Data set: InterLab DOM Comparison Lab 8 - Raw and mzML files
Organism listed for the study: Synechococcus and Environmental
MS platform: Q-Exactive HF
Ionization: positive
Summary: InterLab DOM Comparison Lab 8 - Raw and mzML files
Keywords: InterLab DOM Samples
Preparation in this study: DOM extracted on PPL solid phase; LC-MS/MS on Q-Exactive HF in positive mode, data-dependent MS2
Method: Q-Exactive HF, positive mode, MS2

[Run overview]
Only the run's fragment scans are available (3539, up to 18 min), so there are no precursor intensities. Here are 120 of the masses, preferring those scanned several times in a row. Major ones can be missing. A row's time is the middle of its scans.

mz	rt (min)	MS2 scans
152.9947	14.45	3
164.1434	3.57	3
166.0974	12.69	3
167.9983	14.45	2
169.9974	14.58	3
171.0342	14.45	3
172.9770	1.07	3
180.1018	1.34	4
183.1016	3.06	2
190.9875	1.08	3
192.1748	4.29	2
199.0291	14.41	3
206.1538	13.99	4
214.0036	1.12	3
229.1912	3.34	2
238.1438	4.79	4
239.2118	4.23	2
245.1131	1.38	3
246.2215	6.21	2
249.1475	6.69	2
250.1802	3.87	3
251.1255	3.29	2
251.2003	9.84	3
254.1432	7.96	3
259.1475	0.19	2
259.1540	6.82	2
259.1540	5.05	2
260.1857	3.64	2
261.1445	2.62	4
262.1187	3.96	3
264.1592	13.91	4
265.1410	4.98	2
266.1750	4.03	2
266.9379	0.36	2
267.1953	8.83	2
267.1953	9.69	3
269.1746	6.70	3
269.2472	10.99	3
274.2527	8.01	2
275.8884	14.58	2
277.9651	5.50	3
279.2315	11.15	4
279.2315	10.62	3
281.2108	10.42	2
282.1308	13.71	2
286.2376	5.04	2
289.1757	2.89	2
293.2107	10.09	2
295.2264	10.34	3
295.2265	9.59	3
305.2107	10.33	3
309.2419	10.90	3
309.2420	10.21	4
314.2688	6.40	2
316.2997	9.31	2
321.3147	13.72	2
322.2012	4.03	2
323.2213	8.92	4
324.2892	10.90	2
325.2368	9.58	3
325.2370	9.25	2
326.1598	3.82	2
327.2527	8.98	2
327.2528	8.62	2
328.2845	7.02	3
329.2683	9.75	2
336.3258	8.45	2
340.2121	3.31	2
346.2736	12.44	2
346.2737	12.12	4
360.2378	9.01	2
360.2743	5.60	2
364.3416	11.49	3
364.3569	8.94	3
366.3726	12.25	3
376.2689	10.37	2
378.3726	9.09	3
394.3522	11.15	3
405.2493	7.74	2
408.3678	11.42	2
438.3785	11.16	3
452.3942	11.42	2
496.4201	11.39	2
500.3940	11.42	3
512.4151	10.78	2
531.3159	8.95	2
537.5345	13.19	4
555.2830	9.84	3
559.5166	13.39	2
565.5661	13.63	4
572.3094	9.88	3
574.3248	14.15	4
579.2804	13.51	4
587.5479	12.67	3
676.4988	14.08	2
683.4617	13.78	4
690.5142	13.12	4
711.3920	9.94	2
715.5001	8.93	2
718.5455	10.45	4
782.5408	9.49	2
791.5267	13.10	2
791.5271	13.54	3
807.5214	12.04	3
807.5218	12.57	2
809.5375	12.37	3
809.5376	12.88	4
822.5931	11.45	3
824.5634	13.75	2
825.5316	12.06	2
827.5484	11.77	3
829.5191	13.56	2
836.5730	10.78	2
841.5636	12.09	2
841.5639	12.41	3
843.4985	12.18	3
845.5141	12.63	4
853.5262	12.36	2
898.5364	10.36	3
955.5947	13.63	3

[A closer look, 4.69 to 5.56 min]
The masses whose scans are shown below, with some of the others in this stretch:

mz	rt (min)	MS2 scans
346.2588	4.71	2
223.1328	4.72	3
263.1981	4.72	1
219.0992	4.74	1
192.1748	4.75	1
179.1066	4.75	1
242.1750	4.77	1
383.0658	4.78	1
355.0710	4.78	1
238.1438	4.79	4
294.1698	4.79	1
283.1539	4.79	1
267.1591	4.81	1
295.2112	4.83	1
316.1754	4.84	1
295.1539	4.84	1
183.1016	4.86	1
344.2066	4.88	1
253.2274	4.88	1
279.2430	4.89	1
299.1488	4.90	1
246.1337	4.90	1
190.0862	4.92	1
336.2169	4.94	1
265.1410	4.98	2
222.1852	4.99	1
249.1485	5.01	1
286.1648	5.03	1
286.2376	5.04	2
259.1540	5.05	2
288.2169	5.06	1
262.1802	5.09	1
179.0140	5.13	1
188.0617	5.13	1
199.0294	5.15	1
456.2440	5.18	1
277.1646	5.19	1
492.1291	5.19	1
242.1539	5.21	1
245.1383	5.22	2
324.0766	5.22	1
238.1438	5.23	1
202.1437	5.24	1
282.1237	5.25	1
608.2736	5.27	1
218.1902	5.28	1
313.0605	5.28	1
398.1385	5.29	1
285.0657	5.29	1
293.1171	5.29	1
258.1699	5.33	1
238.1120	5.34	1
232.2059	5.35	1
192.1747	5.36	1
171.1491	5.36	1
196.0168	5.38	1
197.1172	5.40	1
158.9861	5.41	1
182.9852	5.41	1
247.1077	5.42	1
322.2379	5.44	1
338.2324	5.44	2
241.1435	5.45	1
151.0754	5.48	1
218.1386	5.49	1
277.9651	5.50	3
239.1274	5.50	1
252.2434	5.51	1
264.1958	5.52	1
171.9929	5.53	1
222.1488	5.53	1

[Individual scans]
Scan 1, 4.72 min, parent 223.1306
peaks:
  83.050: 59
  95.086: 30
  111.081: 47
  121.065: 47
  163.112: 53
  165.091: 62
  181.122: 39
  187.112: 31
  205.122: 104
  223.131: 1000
Unknown.

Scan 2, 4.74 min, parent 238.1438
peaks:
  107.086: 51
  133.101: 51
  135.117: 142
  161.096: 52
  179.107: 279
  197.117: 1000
Ion formula C13H20NO3+; adduct and structure open.
Annotated peaks:
  m/z 107.086 C8H11+
  m/z 133.101 C10H13+
  m/z 135.117 C10H15+
  m/z 161.096 C11H13O+ (C2H7NO2 lost)
  m/z 179.107 C11H15O2+ (C2H5NO lost)
  m/z 197.117 C11H17O3+ (C2H3N lost)

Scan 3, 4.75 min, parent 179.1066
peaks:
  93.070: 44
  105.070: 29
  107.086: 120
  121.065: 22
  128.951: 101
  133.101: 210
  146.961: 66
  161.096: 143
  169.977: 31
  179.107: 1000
Ion formula C11H15O2+; adduct and structure open.
Annotated peaks:
  m/z 93.070 C7H9+ (C4H6O2 lost)
  m/z 105.070 C8H9+ (C3H6O2 lost)
  m/z 107.086 C8H11+ (C3H4O2 lost)
  m/z 121.065 C8H9O+ (C3H6O lost)
  m/z 133.101 C10H13+ (CH2O2 lost)
  m/z 161.096 C11H13O+ (H2O lost)
  m/z 179.107 C11H15O2+ (precursor)

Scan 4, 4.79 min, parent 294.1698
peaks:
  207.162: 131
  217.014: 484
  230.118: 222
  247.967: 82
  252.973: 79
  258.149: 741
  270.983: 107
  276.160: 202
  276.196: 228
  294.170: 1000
Ion formula C16H24NO4+; adduct and structure open.
Annotated peaks:
  m/z 207.162 C13H21NO+•
  m/z 230.118 C14H16NO2+
  m/z 258.149 C16H20NO2+ (2 H2O lost)
  m/z 276.160 C16H22NO3+ (H2O lost)
  m/z 294.170 C16H24NO4+ (precursor)

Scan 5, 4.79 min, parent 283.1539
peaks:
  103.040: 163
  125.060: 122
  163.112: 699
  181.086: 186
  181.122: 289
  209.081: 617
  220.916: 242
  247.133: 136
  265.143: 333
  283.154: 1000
Likely formula C15H22O5 ([M+H]+, ion C15H23O5+).
Annotated peaks:
  m/z 103.040 C4H7O3+
  m/z 125.060 C7H9O2+
  m/z 163.112 C11H15O+
  m/z 181.086 C10H13O3+
  m/z 181.122 C11H17O2+
  m/z 209.081 C11H13O4+ (C4H10O lost)
  m/z 247.133 C15H19O3+ (2 H2O lost)
  m/z 265.143 C15H21O4+ (H2O lost)
  m/z 283.154 C15H23O5+ (precursor)

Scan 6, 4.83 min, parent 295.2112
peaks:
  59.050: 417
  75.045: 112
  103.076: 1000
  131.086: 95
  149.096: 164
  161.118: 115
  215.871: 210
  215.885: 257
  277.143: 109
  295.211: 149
Likely formula C14H30O6 ([M+H]+, ion C14H31O6+).
Annotated peaks:
  m/z 59.050 C3H7O+
  m/z 75.045 C3H7O2+
  m/z 103.076 C5H11O2+
  m/z 131.086 C10H11+
  m/z 149.096 C10H13O+
  m/z 161.118 C8H17O3+
  m/z 295.211 C14H31O6+ (precursor)

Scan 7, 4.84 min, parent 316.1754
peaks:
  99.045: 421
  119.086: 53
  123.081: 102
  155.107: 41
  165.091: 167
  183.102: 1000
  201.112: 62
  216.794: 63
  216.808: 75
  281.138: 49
Likely formula C15H22O6 ([M+NH4]+, ion C15H26NO6+).
Annotated peaks:
  m/z 99.045 C5H7O2+
  m/z 119.086 C9H11+
  m/z 123.081 C8H11O+
  m/z 155.107 C9H15O2+
  m/z 165.091 C10H13O2+
  m/z 183.102 C10H15O3+
  m/z 201.112 C10H17O4+
  m/z 281.138 C15H21O5+ (H2O + NH3 lost)

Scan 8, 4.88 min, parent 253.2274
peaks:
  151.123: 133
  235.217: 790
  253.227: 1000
Likely formula C15H28N2O ([M+H]+, ion C15H29N2O+).
Annotated peaks:
  m/z 151.123 C9H15N2+
  m/z 235.217 C15H27N2+ (H2O lost)
  m/z 253.227 C15H29N2O+ (precursor)

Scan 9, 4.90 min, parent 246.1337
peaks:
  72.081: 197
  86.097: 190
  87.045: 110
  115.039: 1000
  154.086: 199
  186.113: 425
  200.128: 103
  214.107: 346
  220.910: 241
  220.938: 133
Likely formula C11H19NO5 ([M+H]+, ion C11H20NO5+). Likely class: Carboxylic acids and derivatives.
Annotated peaks:
  m/z 72.081 C4H10N+
  m/z 86.097 C5H12N+
  m/z 87.045 C4H7O2+
  m/z 115.039 C5H7O3+
  m/z 154.086 C8H12NO2+ (C3H8O3 lost)
  m/z 186.113 C9H16NO3+ (C2H4O2 lost)
  m/z 200.128 C10H18NO3+ (CH2O2 lost)
  m/z 214.107 C10H16NO4+ (CH4O lost)
Structure candidates for C11H19NO5 [M+H]+, most likely first:
  2-[(4-methoxy-4-oxobutanoyl)amino]-3-methylpentanoic acid, CCC(C)C(NC(=O)CCC(=O)OC)C(=O)O 0.10
  something else 0.90

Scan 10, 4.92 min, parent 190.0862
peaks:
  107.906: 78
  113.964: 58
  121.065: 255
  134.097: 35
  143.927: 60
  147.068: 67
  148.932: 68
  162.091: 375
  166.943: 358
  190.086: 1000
Likely formula C11H11NO2 ([M+H]+, ion C11H12NO2+).
Annotated peaks:
  m/z 121.065 C8H9O+ (C3H3NO lost)
  m/z 134.097 C9H12N+ (C2O2 lost)
  m/z 147.068 C9H9NO+•
  m/z 162.091 C10H12NO+ (CO lost)
  m/z 190.086 C11H12NO2+ (precursor)

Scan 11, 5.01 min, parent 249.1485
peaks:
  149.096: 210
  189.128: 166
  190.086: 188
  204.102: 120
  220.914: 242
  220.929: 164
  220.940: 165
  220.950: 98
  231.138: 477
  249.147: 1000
Mass differences fit H2O to 231.138, C2H4O2 to 189.128.

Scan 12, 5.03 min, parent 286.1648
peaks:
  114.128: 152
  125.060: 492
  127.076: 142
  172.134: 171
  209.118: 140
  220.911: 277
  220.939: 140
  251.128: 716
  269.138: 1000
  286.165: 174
Ion formula C14H24NO5+; adduct and structure open.
Annotated peaks:
  m/z 125.060 C7H9O2+
  m/z 127.076 C7H11O2+
  m/z 172.134 C9H18NO2+
  m/z 209.118 C12H17O3+ (C2H7NO2 lost)
  m/z 251.128 C14H19O4+ (H2O + NH3 lost)
  m/z 269.138 C14H21O5+ (NH3 lost)
  m/z 286.165 C14H24NO5+ (precursor)

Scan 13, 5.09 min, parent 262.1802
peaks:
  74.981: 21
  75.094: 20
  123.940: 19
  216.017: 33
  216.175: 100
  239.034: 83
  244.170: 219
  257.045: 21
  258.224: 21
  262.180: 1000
Ion formula C16H24NO2+; adduct and structure open.
Annotated peaks:
  m/z 216.175 C15H22N+ (CH2O2 lost)
  m/z 244.170 C16H22NO+ (H2O lost)
  m/z 262.180 C16H24NO2+ (precursor)
Structure candidates for C16H23NO2 [M+H]+, most likely first:
  CC1CC2=CC(=O)C3CCCN4CCCC23C4(O)C1 0.12
  something else 0.88

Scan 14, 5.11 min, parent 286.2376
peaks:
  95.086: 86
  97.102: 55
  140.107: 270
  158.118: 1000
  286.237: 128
Likely formula C16H31NO3 ([M+H]+, ion C16H32NO3+).
Annotated peaks:
  m/z 95.086 C7H11+
  m/z 97.102 C7H13+
  m/z 140.107 C8H14NO+
  m/z 158.118 C8H16NO2+
  m/z 286.237 C16H32NO3+ (precursor)

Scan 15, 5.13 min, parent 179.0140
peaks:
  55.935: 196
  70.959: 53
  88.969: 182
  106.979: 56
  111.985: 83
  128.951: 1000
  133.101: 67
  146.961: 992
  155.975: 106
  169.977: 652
Reads as inorganic or metal-containing ion.

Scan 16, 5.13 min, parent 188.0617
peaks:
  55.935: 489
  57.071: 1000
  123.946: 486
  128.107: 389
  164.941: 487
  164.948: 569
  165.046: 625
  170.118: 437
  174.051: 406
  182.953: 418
Unassigned.

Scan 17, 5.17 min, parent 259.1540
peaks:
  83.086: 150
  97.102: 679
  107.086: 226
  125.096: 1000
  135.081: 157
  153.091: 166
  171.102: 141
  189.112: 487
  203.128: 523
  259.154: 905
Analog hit: Diethyl 2-methyl-3-oxosuccinate | CCOC(=O)C(=O)C(C)C(=O)OCC | [M+H]+ | delta +56.0626 | +C4H8. So [M+H]+ of C13H22O5. The scaffold is a hypothesis.
Annotated peaks:
  m/z 83.086 C6H11+
  m/z 97.102 C7H13+
  m/z 107.086 C8H11+
  m/z 125.096 C8H13O+
  m/z 135.081 C9H11O+
  m/z 153.091 C9H13O2+
  m/z 203.128 C10H19O4+ (C3H4O lost)
  m/z 259.154 C13H23O5+ (precursor)

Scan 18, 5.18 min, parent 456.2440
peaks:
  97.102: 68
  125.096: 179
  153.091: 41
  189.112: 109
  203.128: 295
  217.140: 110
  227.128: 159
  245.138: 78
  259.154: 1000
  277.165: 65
Likely formula C19H34O11 ([M+NH4]+, ion C19H38NO11+). Likely class: Glycerolipids.
Annotated peaks:
  m/z 97.102 C7H13+
  m/z 125.096 C8H13O+
  m/z 153.091 C9H13O2+
  m/z 189.112 C9H17O4+
  m/z 203.128 C10H19O4+
  m/z 227.128 C12H19O4+
  m/z 245.138 C12H21O5+
  m/z 259.154 C13H23O5+
  m/z 277.165 C13H25O6+

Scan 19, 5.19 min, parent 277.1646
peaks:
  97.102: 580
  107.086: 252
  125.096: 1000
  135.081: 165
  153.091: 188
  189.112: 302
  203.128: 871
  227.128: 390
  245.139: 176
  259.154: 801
Likely formula C13H24O6 ([M+H]+, ion C13H25O6+).
Annotated peaks:
  m/z 97.102 C7H13+
  m/z 107.086 C8H11+
  m/z 125.096 C8H13O+
  m/z 135.081 C9H11O+
  m/z 189.112 C9H17O4+ (C4H8O2 lost)
  m/z 203.128 C10H19O4+ (C3H6O2 lost)
  m/z 227.128 C12H19O4+
  m/z 245.139 C12H21O5+ (CH4O lost)
  m/z 259.154 C13H23O5+ (H2O lost)
Structure candidates for C13H24O6 [M+H]+, most likely first:
  9-O-(2,3-dihydroxypropyl) 1-O-methyl nonanedioate, COC(=O)CCCCCCCC(=O)OCC(O)CO (in silico) 0.14
  something else 0.86

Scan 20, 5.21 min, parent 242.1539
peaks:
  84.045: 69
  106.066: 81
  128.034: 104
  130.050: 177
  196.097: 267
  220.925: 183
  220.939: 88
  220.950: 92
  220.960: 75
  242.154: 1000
No confident match or formula.

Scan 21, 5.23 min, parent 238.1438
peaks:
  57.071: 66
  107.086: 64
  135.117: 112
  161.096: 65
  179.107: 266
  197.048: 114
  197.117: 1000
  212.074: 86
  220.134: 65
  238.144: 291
Ion formula C13H20NO3+; adduct and structure open.
Annotated peaks:
  m/z 57.071 C4H9+
  m/z 107.086 C8H11+
  m/z 135.117 C10H15+
  m/z 161.096 C11H13O+ (C2H7NO2 lost)
  m/z 179.107 C11H15O2+ (C2H5NO lost)
  m/z 197.117 C11H17O3+ (C2H3N lost)
  m/z 220.134 C13H18NO2+ (H2O lost)
  m/z 238.144 C13H20NO3+ (precursor)

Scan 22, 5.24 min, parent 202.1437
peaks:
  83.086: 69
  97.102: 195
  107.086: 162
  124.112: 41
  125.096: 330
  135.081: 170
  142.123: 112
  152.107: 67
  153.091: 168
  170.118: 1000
Ion formula C10H20NO3+; adduct and structure open. Likely class: Fatty Acyls.
Annotated peaks:
  m/z 83.086 C6H11+
  m/z 97.102 C7H13+
  m/z 107.086 C8H11+
  m/z 124.112 C8H14N+ (C2H6O3 lost)
  m/z 125.096 C8H13O+ (C2H7NO2 lost)
  m/z 135.081 C9H11O+
  m/z 142.123 C8H16NO+ (C2H4O2 lost)
  m/z 152.107 C9H14NO+
  m/z 153.091 C9H13O2+
  m/z 170.118 C9H16NO2+ (CH4O lost)

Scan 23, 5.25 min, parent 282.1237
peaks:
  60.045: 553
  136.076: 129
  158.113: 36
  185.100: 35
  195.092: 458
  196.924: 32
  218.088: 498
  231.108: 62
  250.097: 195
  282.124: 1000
Best ion formula, uncertain: C16H16N3O2+.
Annotated peaks:
  m/z 60.045 C2H6NO+
  m/z 136.076 C8H10NO+
  m/z 195.092 C13H11N2+ (C3H5NO2 lost)
  m/z 250.097 C15H12N3O+ (CH4O lost)
  m/z 282.124 C16H16N3O2+ (precursor)

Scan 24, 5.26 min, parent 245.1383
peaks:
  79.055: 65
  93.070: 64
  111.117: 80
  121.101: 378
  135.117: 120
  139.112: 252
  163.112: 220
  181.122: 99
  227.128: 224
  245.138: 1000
Likely formula C12H20O5 ([M+H]+, ion C12H21O5+).
Annotated peaks:
  m/z 79.055 C6H7+
  m/z 93.070 C7H9+
  m/z 111.117 C8H15+
  m/z 121.101 C9H13+
  m/z 135.117 C10H15+
  m/z 139.112 C9H15O+
  m/z 163.112 C11H15O+
  m/z 181.122 C11H17O2+ (CH2O2 + H2O lost)
  m/z 227.128 C12H19O4+ (H2O lost)
  m/z 245.138 C12H21O5+ (precursor)
Structure candidates for C12H20O5 [M+H]+, most likely first:
  Pandangolide 1a, CC1CCCCCC(O)C(=O)C(O)CC(=O)O1 0.05
  6-[5-(carboxymethyl)oxolan-2-yl]hexanoic acid, O=C(O)CCCCCC1CCC(CC(=O)O)O1 0.05
  O=C(O)CCCCCCCC1OC(=O)CC1O 0.03
  something else 0.87

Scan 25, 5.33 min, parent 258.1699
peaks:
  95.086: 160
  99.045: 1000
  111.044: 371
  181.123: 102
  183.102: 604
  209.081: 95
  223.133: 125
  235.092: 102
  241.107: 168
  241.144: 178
Best ion formula, uncertain: C13H24NO4+.
Annotated peaks:
  m/z 95.086 C7H11+
  m/z 99.045 C5H7O2+
  m/z 111.044 C6H7O2+
  m/z 181.123 C11H17O2+ (C2H7NO2 lost)
  m/z 183.102 C10H15O3+ (C3H9NO lost)
  m/z 223.133 C13H19O3+ (H2O + NH3 lost)
  m/z 241.144 C13H21O4+ (NH3 lost)

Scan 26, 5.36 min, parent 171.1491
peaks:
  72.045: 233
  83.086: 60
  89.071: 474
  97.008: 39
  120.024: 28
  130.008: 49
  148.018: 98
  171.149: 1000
Likely formula C9H18N2O ([M+H]+, ion C9H19N2O+).
Annotated peaks:
  m/z 72.045 C3H6NO+ (C6H13N lost)
  m/z 83.086 C6H11+ (C3H8N2O lost)
  m/z 89.071 C3H9N2O+ (C6H10 lost)
  m/z 171.149 C9H19N2O+ (precursor)
Structure candidates for C9H18N2O [M+H]+, most likely first:
  3-Cyclohexyl-1,1-dimethylurea, CN(C)C(=O)NC1CCCCC1 0.33
  something else 0.67

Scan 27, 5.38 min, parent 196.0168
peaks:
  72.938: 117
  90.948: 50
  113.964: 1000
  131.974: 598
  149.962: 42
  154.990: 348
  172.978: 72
Reads as inorganic or metal-containing ion.

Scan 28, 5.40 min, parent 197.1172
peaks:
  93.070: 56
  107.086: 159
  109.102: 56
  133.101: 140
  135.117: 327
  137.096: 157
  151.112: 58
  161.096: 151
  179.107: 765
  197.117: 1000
[M+H]+ of Loliolide (C11H16O3); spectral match. CC1(C)CC(O)CC2(C)OC(=O)C=C12. Class: Organoheterocyclic compounds / Benzofurans.
Annotated peaks:
  m/z 93.070 C7H9+
  m/z 107.086 C8H11+ (C3H6O3 lost)
  m/z 109.102 C8H13+ (C3H4O3 lost)
  m/z 133.101 C10H13+ (CH2O2 + H2O lost)
  m/z 135.117 C10H15+ (CH2O3 lost)
  m/z 137.096 C9H13O+ (C2H4O2 lost)
  m/z 151.112 C10H15O+ (CH2O2 lost)
  m/z 161.096 C11H13O+ (2 H2O lost)
  m/z 179.107 C11H15O2+ (H2O lost)
  m/z 197.117 C11H17O3+ (precursor)

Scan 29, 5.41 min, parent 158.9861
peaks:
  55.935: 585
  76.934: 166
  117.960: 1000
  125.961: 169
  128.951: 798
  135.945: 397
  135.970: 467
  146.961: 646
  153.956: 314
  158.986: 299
Reads as inorganic or metal-containing ion.

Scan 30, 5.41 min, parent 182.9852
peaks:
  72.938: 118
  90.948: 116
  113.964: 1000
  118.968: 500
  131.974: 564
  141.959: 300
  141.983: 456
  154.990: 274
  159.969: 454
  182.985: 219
Reads as inorganic or metal-containing ion.

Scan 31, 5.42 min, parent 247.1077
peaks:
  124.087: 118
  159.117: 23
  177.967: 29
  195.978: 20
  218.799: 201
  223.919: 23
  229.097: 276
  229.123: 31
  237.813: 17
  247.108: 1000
Best ion formula, uncertain: C13H15N2O3+.

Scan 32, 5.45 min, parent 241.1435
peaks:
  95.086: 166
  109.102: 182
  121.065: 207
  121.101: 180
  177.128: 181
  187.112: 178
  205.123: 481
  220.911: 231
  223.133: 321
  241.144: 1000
Ion formula C13H21O4+; adduct and structure open.
Annotated peaks:
  m/z 95.086 C7H11+
  m/z 109.102 C8H13+
  m/z 121.065 C8H9O+
  m/z 121.101 C9H13+
  m/z 177.128 C12H17O+ (CH2O2 + H2O lost)
  m/z 187.112 C13H15O+ (3 H2O lost)
  m/z 205.123 C13H17O2+ (2 H2O lost)
  m/z 223.133 C13H19O3+ (H2O lost)
  m/z 241.144 C13H21O4+ (precursor)

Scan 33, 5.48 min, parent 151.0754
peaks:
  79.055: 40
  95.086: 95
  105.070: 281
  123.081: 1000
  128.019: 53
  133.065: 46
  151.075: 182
Ion formula C9H11O2+; adduct and structure open.
Annotated peaks:
  m/z 79.055 C6H7+ (C3H4O2 lost)
  m/z 95.086 C7H11+ (C2O2 lost)
  m/z 105.070 C8H9+ (CH2O2 lost)
  m/z 123.081 C8H11O+ (CO lost)
  m/z 133.065 C9H9O+ (H2O lost)
  m/z 151.075 C9H11O2+ (precursor)

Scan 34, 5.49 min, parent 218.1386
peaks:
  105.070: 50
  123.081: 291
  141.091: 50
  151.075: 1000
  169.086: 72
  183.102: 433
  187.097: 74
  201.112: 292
Ion formula C10H20NO4+; adduct and structure open.
Annotated peaks:
  m/z 105.070 C8H9+
  m/z 123.081 C8H11O+
  m/z 141.091 C8H13O2+ (C2H7NO2 lost)
  m/z 151.075 C9H11O2+
  m/z 169.086 C9H13O3+
  m/z 183.102 C10H15O3+ (H2O + NH3 lost)
  m/z 187.097 C9H15O4+ (CH5N lost)
  m/z 201.112 C10H17O4+ (NH3 lost)

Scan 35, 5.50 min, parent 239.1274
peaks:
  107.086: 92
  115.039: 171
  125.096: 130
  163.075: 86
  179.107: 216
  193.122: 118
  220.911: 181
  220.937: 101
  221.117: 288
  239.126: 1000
Mass differences fit H2O to 221.117, CH2O2 to 193.122, C2H4O2 to 179.107, C5H8O4 to 107.086.

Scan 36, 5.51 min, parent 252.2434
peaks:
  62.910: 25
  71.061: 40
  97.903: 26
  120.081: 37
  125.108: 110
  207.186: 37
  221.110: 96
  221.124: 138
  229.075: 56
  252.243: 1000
Mass differences fit C2H7N to 207.186.

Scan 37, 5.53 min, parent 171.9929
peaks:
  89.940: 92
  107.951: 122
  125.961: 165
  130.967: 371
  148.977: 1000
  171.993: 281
Reads as inorganic or metal-containing ion.

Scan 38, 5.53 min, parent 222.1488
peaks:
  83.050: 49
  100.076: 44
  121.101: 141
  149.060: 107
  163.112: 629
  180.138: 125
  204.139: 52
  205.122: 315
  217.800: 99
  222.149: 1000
Ion formula C13H20NO2+; adduct and structure open.
Annotated peaks:
  m/z 83.050 C5H7O+
  m/z 100.076 C5H10NO+
  m/z 121.101 C9H13+
  m/z 149.060 C9H9O2+ (C4H11N lost)
  m/z 163.112 C11H15O+ (C2H5NO lost)
  m/z 180.138 C11H18NO+ (C2H2O lost)
  m/z 204.139 C13H18NO+ (H2O lost)
  m/z 205.122 C13H17O2+ (NH3 lost)
  m/z 222.149 C13H20NO2+ (precursor)

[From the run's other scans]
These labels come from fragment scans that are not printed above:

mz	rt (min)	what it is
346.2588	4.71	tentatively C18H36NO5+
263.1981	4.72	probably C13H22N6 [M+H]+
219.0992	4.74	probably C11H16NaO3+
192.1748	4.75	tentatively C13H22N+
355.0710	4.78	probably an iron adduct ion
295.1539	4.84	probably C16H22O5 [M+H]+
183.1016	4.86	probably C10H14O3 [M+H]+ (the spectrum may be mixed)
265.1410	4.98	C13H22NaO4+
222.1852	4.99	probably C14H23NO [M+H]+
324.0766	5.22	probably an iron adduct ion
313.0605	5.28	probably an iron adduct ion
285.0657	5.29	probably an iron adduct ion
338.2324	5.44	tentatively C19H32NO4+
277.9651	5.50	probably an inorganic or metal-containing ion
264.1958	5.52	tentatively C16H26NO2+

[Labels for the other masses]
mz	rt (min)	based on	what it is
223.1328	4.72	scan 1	unknown
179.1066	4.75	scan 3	C11H15O2+
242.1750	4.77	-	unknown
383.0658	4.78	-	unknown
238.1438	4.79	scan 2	C13H20NO3+
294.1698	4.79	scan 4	C16H24NO4+
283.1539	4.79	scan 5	probably C15H22O5 [M+H]+
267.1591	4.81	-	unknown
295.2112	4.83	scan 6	probably C14H30O6 [M+H]+
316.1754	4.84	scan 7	probably C15H22O6 [M+NH4]+
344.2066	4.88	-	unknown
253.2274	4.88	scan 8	probably C15H28N2O [M+H]+
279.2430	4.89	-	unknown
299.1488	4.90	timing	probably [M+H]+ of the molecule that gives 316.1754 (C15H22O6)
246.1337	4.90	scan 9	probably C11H19NO5 [M+H]+
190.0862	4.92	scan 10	probably C11H11NO2 [M+H]+
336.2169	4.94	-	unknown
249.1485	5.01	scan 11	unknown
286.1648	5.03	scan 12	C14H24NO5+
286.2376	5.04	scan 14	probably C16H31NO3 [M+H]+
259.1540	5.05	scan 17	probably C13H22O5 [M+H]+
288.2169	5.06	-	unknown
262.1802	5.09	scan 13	C16H24NO2+
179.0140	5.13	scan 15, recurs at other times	probably an inorganic or metal-containing ion (perhaps background, or a peak's tail)
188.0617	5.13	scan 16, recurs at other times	unknown (perhaps background, or a peak's tail)
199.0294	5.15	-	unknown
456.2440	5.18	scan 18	probably C19H34O11 [M+NH4]+
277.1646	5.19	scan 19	probably C13H24O6 [M+H]+
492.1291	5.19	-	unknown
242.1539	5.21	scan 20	unknown
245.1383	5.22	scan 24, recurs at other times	probably C12H20O5 [M+H]+ (perhaps background, or a peak's tail)
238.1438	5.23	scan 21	C13H20NO3+
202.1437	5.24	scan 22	C10H20NO3+
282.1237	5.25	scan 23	tentatively C16H16N3O2+
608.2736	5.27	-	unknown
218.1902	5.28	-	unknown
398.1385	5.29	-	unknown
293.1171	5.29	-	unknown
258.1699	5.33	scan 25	tentatively C13H24NO4+
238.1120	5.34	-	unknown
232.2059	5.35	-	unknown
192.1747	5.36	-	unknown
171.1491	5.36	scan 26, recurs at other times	probably C9H18N2O [M+H]+ (perhaps background, or a peak's tail)
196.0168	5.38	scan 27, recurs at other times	probably an inorganic or metal-containing ion (perhaps background, or a peak's tail)
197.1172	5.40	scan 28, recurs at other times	putatively Loliolide, C11H16O3 [M+H]+ (perhaps background, or a peak's tail)
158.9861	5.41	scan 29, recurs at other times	probably an inorganic or metal-containing ion (perhaps background, or a peak's tail)
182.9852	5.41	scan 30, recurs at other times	probably an inorganic or metal-containing ion (perhaps background, or a peak's tail)
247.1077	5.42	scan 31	tentatively C13H15N2O3+
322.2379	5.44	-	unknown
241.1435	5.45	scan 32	C13H21O4+
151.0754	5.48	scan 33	C9H11O2+
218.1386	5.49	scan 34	C10H20NO4+
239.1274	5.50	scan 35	unknown
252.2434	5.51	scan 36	unknown
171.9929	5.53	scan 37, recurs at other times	probably an inorganic or metal-containing ion (perhaps background, or a peak's tail)
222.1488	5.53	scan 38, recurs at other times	C13H20NO2+ (perhaps background, or a peak's tail)

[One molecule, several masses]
- At 4.84 min, 2 masses probably come from one molecule, C15H22O6: 316.1754 [M+NH4]+ and 299.1488 [M+H]+.